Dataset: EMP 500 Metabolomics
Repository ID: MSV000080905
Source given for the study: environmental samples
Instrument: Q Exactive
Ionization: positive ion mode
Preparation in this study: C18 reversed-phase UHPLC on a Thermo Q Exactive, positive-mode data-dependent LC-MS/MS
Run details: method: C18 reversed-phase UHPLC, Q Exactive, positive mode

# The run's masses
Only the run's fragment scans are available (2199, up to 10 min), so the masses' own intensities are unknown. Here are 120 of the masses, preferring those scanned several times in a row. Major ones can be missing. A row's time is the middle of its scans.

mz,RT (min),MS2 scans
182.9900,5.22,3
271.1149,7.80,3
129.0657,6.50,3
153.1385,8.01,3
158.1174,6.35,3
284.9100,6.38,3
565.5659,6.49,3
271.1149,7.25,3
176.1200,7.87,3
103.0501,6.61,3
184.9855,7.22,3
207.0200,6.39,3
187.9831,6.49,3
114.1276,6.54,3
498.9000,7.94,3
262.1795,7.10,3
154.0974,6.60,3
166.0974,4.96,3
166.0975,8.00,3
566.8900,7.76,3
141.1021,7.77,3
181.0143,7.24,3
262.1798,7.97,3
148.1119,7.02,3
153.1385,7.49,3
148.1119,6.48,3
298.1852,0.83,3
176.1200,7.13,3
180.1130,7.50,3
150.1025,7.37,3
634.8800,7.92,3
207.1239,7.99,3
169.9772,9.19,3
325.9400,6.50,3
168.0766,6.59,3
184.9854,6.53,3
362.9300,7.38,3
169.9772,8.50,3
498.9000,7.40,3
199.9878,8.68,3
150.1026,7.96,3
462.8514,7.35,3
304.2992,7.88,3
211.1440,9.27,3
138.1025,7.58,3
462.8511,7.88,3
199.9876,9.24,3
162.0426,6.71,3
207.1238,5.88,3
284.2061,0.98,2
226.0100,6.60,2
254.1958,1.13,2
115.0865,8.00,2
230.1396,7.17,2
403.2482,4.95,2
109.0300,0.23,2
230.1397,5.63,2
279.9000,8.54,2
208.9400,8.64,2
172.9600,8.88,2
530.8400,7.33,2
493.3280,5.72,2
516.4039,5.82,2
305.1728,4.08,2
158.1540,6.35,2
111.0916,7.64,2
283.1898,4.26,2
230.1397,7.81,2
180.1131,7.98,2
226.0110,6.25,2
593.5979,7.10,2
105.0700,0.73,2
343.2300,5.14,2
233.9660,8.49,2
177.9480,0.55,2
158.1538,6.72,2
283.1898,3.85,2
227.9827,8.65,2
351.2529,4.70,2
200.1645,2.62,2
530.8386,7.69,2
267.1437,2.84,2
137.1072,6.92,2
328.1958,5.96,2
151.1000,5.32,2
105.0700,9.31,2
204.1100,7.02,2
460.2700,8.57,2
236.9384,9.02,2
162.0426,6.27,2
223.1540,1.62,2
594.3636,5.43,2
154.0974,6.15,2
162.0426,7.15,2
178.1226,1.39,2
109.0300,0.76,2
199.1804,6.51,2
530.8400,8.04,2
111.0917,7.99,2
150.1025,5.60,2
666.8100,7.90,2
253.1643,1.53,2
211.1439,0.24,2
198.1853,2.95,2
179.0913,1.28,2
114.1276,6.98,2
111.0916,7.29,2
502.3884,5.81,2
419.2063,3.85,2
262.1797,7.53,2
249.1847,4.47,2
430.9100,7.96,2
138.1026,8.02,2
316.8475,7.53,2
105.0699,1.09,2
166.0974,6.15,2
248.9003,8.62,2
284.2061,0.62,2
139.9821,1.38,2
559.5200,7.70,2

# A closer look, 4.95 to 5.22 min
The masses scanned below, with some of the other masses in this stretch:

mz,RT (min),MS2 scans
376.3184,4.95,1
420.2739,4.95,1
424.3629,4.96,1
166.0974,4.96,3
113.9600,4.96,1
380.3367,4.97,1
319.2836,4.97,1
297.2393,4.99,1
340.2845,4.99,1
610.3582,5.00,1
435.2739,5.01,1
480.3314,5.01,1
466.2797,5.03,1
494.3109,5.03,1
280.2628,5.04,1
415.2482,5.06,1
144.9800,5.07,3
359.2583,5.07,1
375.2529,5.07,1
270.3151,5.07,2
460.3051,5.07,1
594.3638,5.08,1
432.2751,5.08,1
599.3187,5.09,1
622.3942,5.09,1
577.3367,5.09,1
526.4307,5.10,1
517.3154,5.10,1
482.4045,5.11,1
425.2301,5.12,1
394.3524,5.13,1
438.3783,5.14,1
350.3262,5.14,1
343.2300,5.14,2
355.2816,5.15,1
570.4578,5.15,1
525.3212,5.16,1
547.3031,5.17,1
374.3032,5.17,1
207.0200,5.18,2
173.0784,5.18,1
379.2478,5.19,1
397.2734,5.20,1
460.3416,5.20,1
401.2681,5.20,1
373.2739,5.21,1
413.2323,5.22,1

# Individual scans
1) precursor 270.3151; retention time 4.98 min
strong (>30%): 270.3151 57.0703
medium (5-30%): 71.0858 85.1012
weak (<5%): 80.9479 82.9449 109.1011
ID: Composition C18H40N+; not identified further. Estimated probability 1.00. Class: Organonitrogen compounds.
Fragment ions: 270.3151 C18H40N+ precursor | 85.1012 C6H13+ loss of C12H27N | 71.0858 C5H11+ loss of C13H29N | 57.0703 C4H9+

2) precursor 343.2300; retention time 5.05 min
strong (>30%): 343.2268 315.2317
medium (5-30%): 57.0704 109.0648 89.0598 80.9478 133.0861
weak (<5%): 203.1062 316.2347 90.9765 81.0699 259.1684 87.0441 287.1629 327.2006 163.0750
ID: Small ions: 89.0598 C4H9O2+, 87.0441 C4H7O2+, 81.0699 C6H9+, 57.0704 C4H9+. Often a marker: 89.0598 (polyethylene glycol unit); isomers are possible.

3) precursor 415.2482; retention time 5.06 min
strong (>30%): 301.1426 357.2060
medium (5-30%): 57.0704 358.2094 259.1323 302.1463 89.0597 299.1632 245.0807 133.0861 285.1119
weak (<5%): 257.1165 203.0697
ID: Best ion formula, uncertain: C25H35O5+. Estimated probability 0.52.
Fragment ions: 357.2060 C22H29O4+ loss of C3H6O | 301.1426 C18H21O4+ loss of C7H14O | 299.1632 C19H23O3+ loss of C6H12O2 | 285.1119 C17H17O4+ loss of C8H18O | 259.1323 C16H19O3+ loss of C9H16O2 | 257.1165 C16H17O3+ loss of C9H18O2 | 245.0807 C14H13O4+ loss of C11H22O | 57.0704 C4H9+

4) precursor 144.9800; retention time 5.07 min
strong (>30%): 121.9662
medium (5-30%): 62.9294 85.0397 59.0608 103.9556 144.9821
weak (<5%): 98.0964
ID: Reads as inorganic or metal-containing ion. A better scan would help confirm this. Estimated probability 0.74.

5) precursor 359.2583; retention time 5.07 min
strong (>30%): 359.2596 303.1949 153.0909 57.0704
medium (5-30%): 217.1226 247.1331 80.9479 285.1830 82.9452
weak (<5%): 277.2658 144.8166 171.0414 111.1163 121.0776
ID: Likely formula C23H34O3 ([M+H]+, ion C23H35O3+). Estimated probability 0.95.
Fragment ions: 359.2596 C23H35O3+ precursor | 303.1949 C19H27O3+ loss of C4H8 | 247.1331 C15H19O3+ loss of C8H16 | 217.1226 C14H17O2+ loss of C9H18O | 153.0909 C9H13O2+ | 111.1163 C8H15+ | 57.0704 C4H9+

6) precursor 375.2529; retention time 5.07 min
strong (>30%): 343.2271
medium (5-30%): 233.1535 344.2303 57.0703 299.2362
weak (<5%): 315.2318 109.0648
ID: Likely formula C23H34O4 ([M+H]+, ion C23H35O4+). Estimated probability 0.97. Class: Organooxygen compounds.
Fragment ions: 343.2271 C22H31O3+ loss of CH4O | 299.2362 C21H31O+ loss of C2H4O3 | 233.1535 C15H21O2+ loss of C8H14O2 | 57.0703 C4H9+
Chance of each structure for C23H34O4 [M+H]+: COC(=O)C1CCCCC1C(=O)c1cc(C(C)(C)C)c(O)c(C(C)(C)C)c1 (in silico), p=10% | something else, p=90%

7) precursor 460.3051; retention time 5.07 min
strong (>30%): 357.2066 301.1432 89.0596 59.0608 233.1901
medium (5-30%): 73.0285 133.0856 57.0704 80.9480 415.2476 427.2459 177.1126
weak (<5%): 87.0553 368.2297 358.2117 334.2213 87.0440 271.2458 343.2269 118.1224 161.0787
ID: Likely formula C27H38O5 ([M+NH4]+, ion C27H42NO5+). Estimated probability 0.82.
Fragment ions: 415.2476 C25H35O5+ loss of C2H7N | 357.2066 C22H29O4+ loss of C5H13NO | 301.1432 C18H21O4+ loss of C9H21NO | 233.1901 C16H25O+ | 73.0285 C3H5O2+ | 57.0704 C4H9+

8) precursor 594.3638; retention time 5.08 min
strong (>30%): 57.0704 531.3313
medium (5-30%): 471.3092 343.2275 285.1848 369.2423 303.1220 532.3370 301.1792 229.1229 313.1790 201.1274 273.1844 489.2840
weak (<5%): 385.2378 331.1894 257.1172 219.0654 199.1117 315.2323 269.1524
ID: Likely formula C32H48O9 ([M+NH4]+, ion C32H52NO9+). Estimated probability 0.97.
Fragment ions: 531.3313 C31H47O7+ loss of CH5NO2 | 489.2840 C28H41O7+ loss of C4H11NO2 | 471.3092 C29H43O5+ loss of C3H9NO4 | 385.2378 C24H33O4+ | 369.2423 C24H33O3+ | 343.2275 C22H31O3+ | 313.1790 C20H25O3+ | 303.1220 C17H19O5+ | 301.1792 C19H25O3+ | 285.1848 C19H25O2+ | 273.1844 C18H25O2+ | 229.1229 C15H17O2+ | 201.1274 C14H17O+ | 57.0704 C4H9+

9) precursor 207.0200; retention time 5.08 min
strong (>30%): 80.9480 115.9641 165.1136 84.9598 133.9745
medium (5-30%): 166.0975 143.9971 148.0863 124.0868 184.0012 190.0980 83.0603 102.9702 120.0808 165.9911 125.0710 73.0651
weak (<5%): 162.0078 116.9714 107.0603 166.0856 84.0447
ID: Reads as inorganic or metal-containing ion. A better scan would help confirm this. Estimated probability 0.78.

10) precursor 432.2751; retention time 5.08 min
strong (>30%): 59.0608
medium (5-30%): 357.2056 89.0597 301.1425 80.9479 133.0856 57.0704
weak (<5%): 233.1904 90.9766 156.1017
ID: Composition C25H38NO5+; not identified further. A better scan would help confirm this. Some main peaks are unassigned, so the spectrum may be mixed.

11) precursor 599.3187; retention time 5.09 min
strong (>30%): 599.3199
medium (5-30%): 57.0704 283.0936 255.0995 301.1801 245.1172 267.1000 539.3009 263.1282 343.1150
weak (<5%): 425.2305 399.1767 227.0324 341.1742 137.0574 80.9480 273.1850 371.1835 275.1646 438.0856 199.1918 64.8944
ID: Appears at about the same time as scan 8, and the two masses fit one molecule, C32H48O9, as [M+NH4]+ there and [M+Na]+ here. That would make the ion C32H48NaO9+.
Fragment ions: 599.3199 C32H48NaO9+ precursor | 399.1767 C21H28NaO6+ | 343.1150 C17H20NaO6+ | 301.1801 C19H25O3+ | 283.0936 C15H16NaO4+ | 275.1646 C17H23O3+ | 273.1850 C18H25O2+ | 263.1282 C15H19O4+ | 255.0995 C14H16NaO3+ | 245.1172 C15H17O3+ | 137.0574 C6H10NaO2+ | 57.0704 C4H9+

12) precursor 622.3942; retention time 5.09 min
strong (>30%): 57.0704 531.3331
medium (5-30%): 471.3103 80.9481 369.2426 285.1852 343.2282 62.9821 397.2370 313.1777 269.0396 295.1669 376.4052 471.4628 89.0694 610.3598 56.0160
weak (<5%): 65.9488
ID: Likely formula C34H52O9 ([M+NH4]+, ion C34H56NO9+). A better scan would help confirm this. Estimated probability 0.91.
Fragment ions: 531.3331 C31H47O7+ loss of C3H9NO2 | 471.3103 C29H43O5+ loss of C5H13NO4 | 369.2426 C24H33O3+ | 343.2282 C22H31O3+ | 285.1852 C19H25O2+ | 57.0704 C4H9+

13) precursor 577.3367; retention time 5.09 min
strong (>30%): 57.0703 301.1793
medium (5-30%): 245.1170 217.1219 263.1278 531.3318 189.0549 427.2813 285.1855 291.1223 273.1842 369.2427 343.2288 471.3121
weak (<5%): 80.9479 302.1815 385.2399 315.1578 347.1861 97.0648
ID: Elutes with scan 8, and together they fit one molecule, C32H48O9, as [M+NH4]+ there and [M+H]+ here. That would make the ion C32H49O9+.
Fragment ions: 531.3318 C31H47O7+ loss of CH2O2 | 471.3121 C29H43O5+ loss of C3H6O4 | 369.2427 C24H33O3+ | 343.2288 C22H31O3+ | 301.1793 C19H25O3+ | 291.1223 C16H19O5+ | 285.1855 C19H25O2+ | 273.1842 C18H25O2+ | 263.1278 C15H19O4+ | 245.1170 C15H17O3+ | 217.1219 C14H17O2+ | 189.0549 C11H9O3+ | 57.0703 C4H9+

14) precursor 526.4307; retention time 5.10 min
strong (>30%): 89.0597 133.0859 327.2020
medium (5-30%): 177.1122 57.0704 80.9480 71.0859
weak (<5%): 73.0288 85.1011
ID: Likely formula C27H56O8 ([M+NH4]+, ion C27H60NO8+). Estimated probability 0.97. Class: Organooxygen compounds.
Fragment ions: 327.2020 C14H31O8+ loss of C13H29N | 71.0859 C5H11+ | 57.0704 C4H9+
Chance of each structure for C27H56O8 [M+NH4]+: CCCCCCCCCCCCCOCCOCCOCCOCCOCCOCCOCCO, p=19% | CCCCCCCCCCCC(C)OCCOCCOCCOCCOCCOCCOCCO (in silico), p=10% | something else, p=71%

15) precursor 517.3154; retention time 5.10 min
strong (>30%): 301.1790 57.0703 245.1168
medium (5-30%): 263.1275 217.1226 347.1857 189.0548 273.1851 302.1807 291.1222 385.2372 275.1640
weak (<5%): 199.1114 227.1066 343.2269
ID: Best ion formula, uncertain: C30H45O7+. This ion alone may not settle the call. Estimated probability 0.81.
Fragment ions: 385.2372 C24H33O4+ loss of C6H12O3 | 347.1857 C20H27O5+ loss of C10H18O2 | 301.1790 C19H25O3+ | 291.1222 C16H19O5+ | 275.1640 C17H23O3+ | 273.1851 C18H25O2+ | 263.1275 C15H19O4+ | 245.1168 C15H17O3+ | 227.1066 C15H15O2+ | 217.1226 C14H17O2+ | 199.1114 C14H15O+ | 189.0548 C11H9O3+ | 57.0703 C4H9+

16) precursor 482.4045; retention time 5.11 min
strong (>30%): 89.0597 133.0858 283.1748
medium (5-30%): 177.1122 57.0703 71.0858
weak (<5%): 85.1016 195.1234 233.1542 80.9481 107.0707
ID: Likely formula C25H52O7 ([M+NH4]+, ion C25H56NO7+). Estimated probability 0.88. Class: Organooxygen compounds.
Fragment ions: 283.1748 C12H27O7+ loss of C13H29N | 233.1542 C15H21O2+ | 195.1234 C8H19O5+ | 85.1016 C6H13+ | 71.0858 C5H11+ | 57.0703 C4H9+
Chance of each structure for C25H52O7 [M+NH4]+: CCCCCCCCCCCCCOCCOCCOCCOCCOCCOCCO, p=27% | CCCCCCCCCCCC(C)OCCOCCOCCOCCOCCOCCO (in silico), p=8% | something else, p=65%

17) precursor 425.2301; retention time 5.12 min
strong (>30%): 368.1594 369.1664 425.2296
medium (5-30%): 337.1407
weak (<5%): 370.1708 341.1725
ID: Best ion formula, uncertain: C24H34NaO5+. This ion alone may not settle the call. Estimated probability 0.63.
Fragment ions: 425.2296 C24H34NaO5+ precursor | 369.1664 C20H26NaO5+ loss of C4H8 | 368.1594 C20H25NaO5+• | 337.1407 C19H22NaO4+ loss of C5H12O

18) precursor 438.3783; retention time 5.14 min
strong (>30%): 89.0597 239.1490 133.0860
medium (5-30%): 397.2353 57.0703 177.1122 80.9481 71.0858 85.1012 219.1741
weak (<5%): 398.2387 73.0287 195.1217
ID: Likely formula C23H48O6 ([M+NH4]+, ion C23H52NO6+). Estimated probability 0.88. Class: Organooxygen compounds.
Fragment ions: 239.1490 C10H23O6+ loss of C13H29N | 219.1741 C15H23O+ | 85.1012 C6H13+ | 71.0858 C5H11+ | 57.0703 C4H9+
Chance of each structure for C23H48O6 [M+NH4]+: 2-[2-[2-[2-(2-tridecoxyethoxy)ethoxy]ethoxy]ethoxy]ethanol, CCCCCCCCCCCCCOCCOCCOCCOCCOCCO, p=13% | CCCCCCCCCCCC(C)OCCOCCOCCOCCOCCO (in silico), p=8% | CCCCCCCC(CCCCC)OCCOCCOCCOCCOCCO, p=3% | something else, p=76%

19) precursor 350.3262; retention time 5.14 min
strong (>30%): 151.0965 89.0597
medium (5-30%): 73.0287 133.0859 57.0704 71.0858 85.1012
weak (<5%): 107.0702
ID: Likely formula C19H40O4 ([M+NH4]+, ion C19H44NO4+). Estimated probability 0.94. Class: Organooxygen compounds.
Fragment ions: 151.0965 C6H15O4+ loss of C13H29N | 107.0702 C4H11O3+ | 85.1012 C6H13+ | 73.0287 C3H5O2+ | 71.0858 C5H11+ | 57.0704 C4H9+
Chance of each structure for C19H40O4 [M+NH4]+: 2-[2-(2-tridecoxyethoxy)ethoxy]ethanol, CCCCCCCCCCCCCOCCOCCOCCO, p=50% | 2-[2-(2-tridecan-2-yloxyethoxy)ethoxy]ethanol, CCCCCCCCCCCC(C)OCCOCCOCCO, p=9% | something else, p=41%

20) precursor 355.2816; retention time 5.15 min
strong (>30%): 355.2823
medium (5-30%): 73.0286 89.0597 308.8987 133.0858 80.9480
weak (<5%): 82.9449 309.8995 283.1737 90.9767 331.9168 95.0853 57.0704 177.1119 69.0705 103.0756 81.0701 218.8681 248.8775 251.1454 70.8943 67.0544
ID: Elutes with scan 19, and the two masses fit one molecule, C19H40O4, as [M+NH4]+ there and [M+Na]+ here. Without that clue: Small ions: 95.0853 C7H11+, 89.0597 C4H9O2+, 73.0286 C3H5O2+, 57.0704 C4H9+. Often a marker: 89.0597 (polyethylene glycol unit); isomers are possible.

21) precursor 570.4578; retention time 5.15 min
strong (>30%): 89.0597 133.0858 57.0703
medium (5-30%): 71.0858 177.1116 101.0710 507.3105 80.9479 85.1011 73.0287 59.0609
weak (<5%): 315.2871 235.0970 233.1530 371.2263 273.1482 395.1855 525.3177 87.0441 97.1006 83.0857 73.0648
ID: [M+NH4]+ of C29H60O9; a weak lead is CCCCCCCCCCCCCOCCOCCOCCOCCOCCOCCOCCOCCO or something close to it. Estimated probability 0.53. Class: Organooxygen compounds.
Fragment ions: 371.2263 C16H35O9+ loss of C13H29N | 233.1530 C15H21O2+ | 177.1116 C8H17O4+ | 133.0858 C6H13O3+ | 89.0597 C4H9O2+ | 85.1011 C6H13+ | 73.0287 C3H5O2+ | 71.0858 C5H11+ | 57.0703 C4H9+

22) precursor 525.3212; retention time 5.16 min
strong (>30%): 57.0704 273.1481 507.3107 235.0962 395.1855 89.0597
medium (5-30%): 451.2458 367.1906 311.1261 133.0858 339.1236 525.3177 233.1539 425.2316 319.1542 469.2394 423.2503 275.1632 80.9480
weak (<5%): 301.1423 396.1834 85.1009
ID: Likely formula C32H44O6 ([M+H]+, ion C32H45O6+). Estimated probability 0.74.
Fragment ions: 525.3177 C32H45O6+ precursor | 507.3107 C32H43O5+ loss of H2O | 451.2458 C28H35O5+ loss of C4H10O | 425.2316 C26H33O5+ loss of C6H12O | 423.2503 C27H35O4+ loss of C5H10O2 | 395.1855 C24H27O5+ loss of C8H18O | 367.1906 C23H27O4+ loss of C9H18O2 | 339.1236 C20H19O5+ loss of C12H26O | 319.1542 C18H23O5+ | 311.1261 C19H19O4+ | 301.1423 C18H21O4+ | 275.1632 C17H23O3+ | 273.1481 C17H21O3+ | 235.0962 C13H15O4+ | 233.1539 C15H21O2+ | 57.0704 C4H9+

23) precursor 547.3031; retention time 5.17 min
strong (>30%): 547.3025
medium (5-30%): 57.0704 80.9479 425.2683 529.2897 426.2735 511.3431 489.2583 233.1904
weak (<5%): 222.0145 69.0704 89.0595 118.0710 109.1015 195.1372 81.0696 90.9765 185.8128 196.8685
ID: Comes out with scan 22, and the two masses fit one molecule, C32H44O6, as [M+H]+ there and [M+Na]+ here. That would make the ion C32H44NaO6+.
Fragment ions: 547.3025 C32H44NaO6+ precursor | 529.2897 C32H42NaO5+ loss of H2O | 489.2583 C29H38NaO5+ loss of C3H6O | 426.2735 C25H39NaO4+• | 233.1904 C16H25O+ | 195.1372 C12H19O2+ | 109.1015 C8H13+ | 81.0696 C6H9+ | 69.0704 C5H9+ | 57.0704 C4H9+

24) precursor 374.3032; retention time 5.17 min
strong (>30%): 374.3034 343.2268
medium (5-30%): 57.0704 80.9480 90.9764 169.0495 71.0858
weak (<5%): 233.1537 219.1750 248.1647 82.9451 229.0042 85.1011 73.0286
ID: Small ions: 71.0858 C5H11+, 57.0704 C4H9+.

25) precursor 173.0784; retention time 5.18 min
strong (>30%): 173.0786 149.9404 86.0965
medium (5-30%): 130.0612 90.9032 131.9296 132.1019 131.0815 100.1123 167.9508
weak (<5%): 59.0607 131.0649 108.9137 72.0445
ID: Small ions: 131.0815 C5H11N2O2+.

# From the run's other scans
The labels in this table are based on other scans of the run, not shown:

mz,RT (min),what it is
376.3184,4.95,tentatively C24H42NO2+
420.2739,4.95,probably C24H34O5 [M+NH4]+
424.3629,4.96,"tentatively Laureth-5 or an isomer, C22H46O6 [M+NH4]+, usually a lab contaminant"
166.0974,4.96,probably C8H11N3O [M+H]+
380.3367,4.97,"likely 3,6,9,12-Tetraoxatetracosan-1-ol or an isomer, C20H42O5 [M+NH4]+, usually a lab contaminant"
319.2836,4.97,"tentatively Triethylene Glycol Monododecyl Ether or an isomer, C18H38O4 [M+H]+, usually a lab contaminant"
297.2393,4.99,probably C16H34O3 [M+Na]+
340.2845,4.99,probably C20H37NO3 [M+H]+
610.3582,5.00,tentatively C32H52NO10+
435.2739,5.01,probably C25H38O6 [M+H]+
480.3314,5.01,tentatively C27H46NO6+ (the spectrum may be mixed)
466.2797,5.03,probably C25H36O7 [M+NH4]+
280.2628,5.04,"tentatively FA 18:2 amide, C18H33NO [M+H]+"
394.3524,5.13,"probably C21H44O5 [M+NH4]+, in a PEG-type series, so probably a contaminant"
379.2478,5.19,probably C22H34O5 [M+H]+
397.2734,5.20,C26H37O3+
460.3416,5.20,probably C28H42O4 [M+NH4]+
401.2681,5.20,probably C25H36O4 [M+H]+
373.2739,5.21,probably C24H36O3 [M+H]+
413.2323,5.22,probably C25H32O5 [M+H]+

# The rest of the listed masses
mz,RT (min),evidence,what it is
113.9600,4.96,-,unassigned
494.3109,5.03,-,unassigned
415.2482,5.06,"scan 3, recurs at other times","tentatively C25H35O5+ (perhaps background, or a peak's tail)"
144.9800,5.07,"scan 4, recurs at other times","probably an inorganic or metal-containing ion (perhaps background, or a peak's tail)"
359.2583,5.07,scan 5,probably C23H34O3 [M+H]+
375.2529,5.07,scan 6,probably C23H34O4 [M+H]+
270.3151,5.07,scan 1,C18H40N+
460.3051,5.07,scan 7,probably C27H38O5 [M+NH4]+
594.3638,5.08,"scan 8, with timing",probably [M+NH4]+ of the molecule that gives 577.3367 (C32H48O9)
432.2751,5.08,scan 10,probably C25H38NO5+ (the spectrum may be mixed)
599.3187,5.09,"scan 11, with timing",probably [M+Na]+ of the molecule that gives 577.3367 (C32H48O9)
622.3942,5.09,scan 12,probably C34H52O9 [M+NH4]+
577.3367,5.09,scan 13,probably C32H48O9 [M+H]+
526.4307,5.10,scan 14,"probably C27H56O8 [M+NH4]+, in a PEG-type series, so probably a contaminant"
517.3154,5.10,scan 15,tentatively C30H45O7+
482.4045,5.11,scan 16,"probably C25H52O7 [M+NH4]+, in a PEG-type series, so probably a contaminant"
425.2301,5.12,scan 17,tentatively C24H34NaO5+
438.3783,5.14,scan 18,"probably C23H48O6 [M+NH4]+, in a PEG-type series, so probably a contaminant"
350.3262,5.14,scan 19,"probably C19H40O4 [M+NH4]+, in a PEG-type series, so probably a contaminant"
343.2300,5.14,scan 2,unassigned
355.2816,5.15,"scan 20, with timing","probably [M+Na]+ of the molecule that gives 350.3262 (C19H40O4), in a PEG-type series, so probably a contaminant"
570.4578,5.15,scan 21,"tentatively CCCCCCCCCCCCCOCCOCCOCCOCCOCCOCCOCCOCCO or an isomer, C29H60O9 [M+NH4]+, usually a lab contaminant"
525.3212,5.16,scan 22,probably C32H44O6 [M+H]+
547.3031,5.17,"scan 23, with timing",probably [M+Na]+ of the molecule that gives 525.3212 (C32H44O6)
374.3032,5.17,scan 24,unassigned
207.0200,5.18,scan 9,probably an inorganic or metal-containing ion
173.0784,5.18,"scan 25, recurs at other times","unassigned (perhaps background, or a peak's tail)"

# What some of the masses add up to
- At 5.09 min, 3 masses probably come from one molecule, C32H48O9: 577.3367 [M+H]+, 599.3187 [M+Na]+ and 594.3638 [M+NH4]+.
- At 5.14 min, 2 masses probably come from one molecule, C19H40O4, in a PEG-type series, so probably a contaminant: 350.3262 [M+NH4]+ and 355.2816 [M+Na]+.
- At 5.16 min, 2 masses probably come from one molecule, C32H44O6: 525.3212 [M+H]+ and 547.3031 [M+Na]+.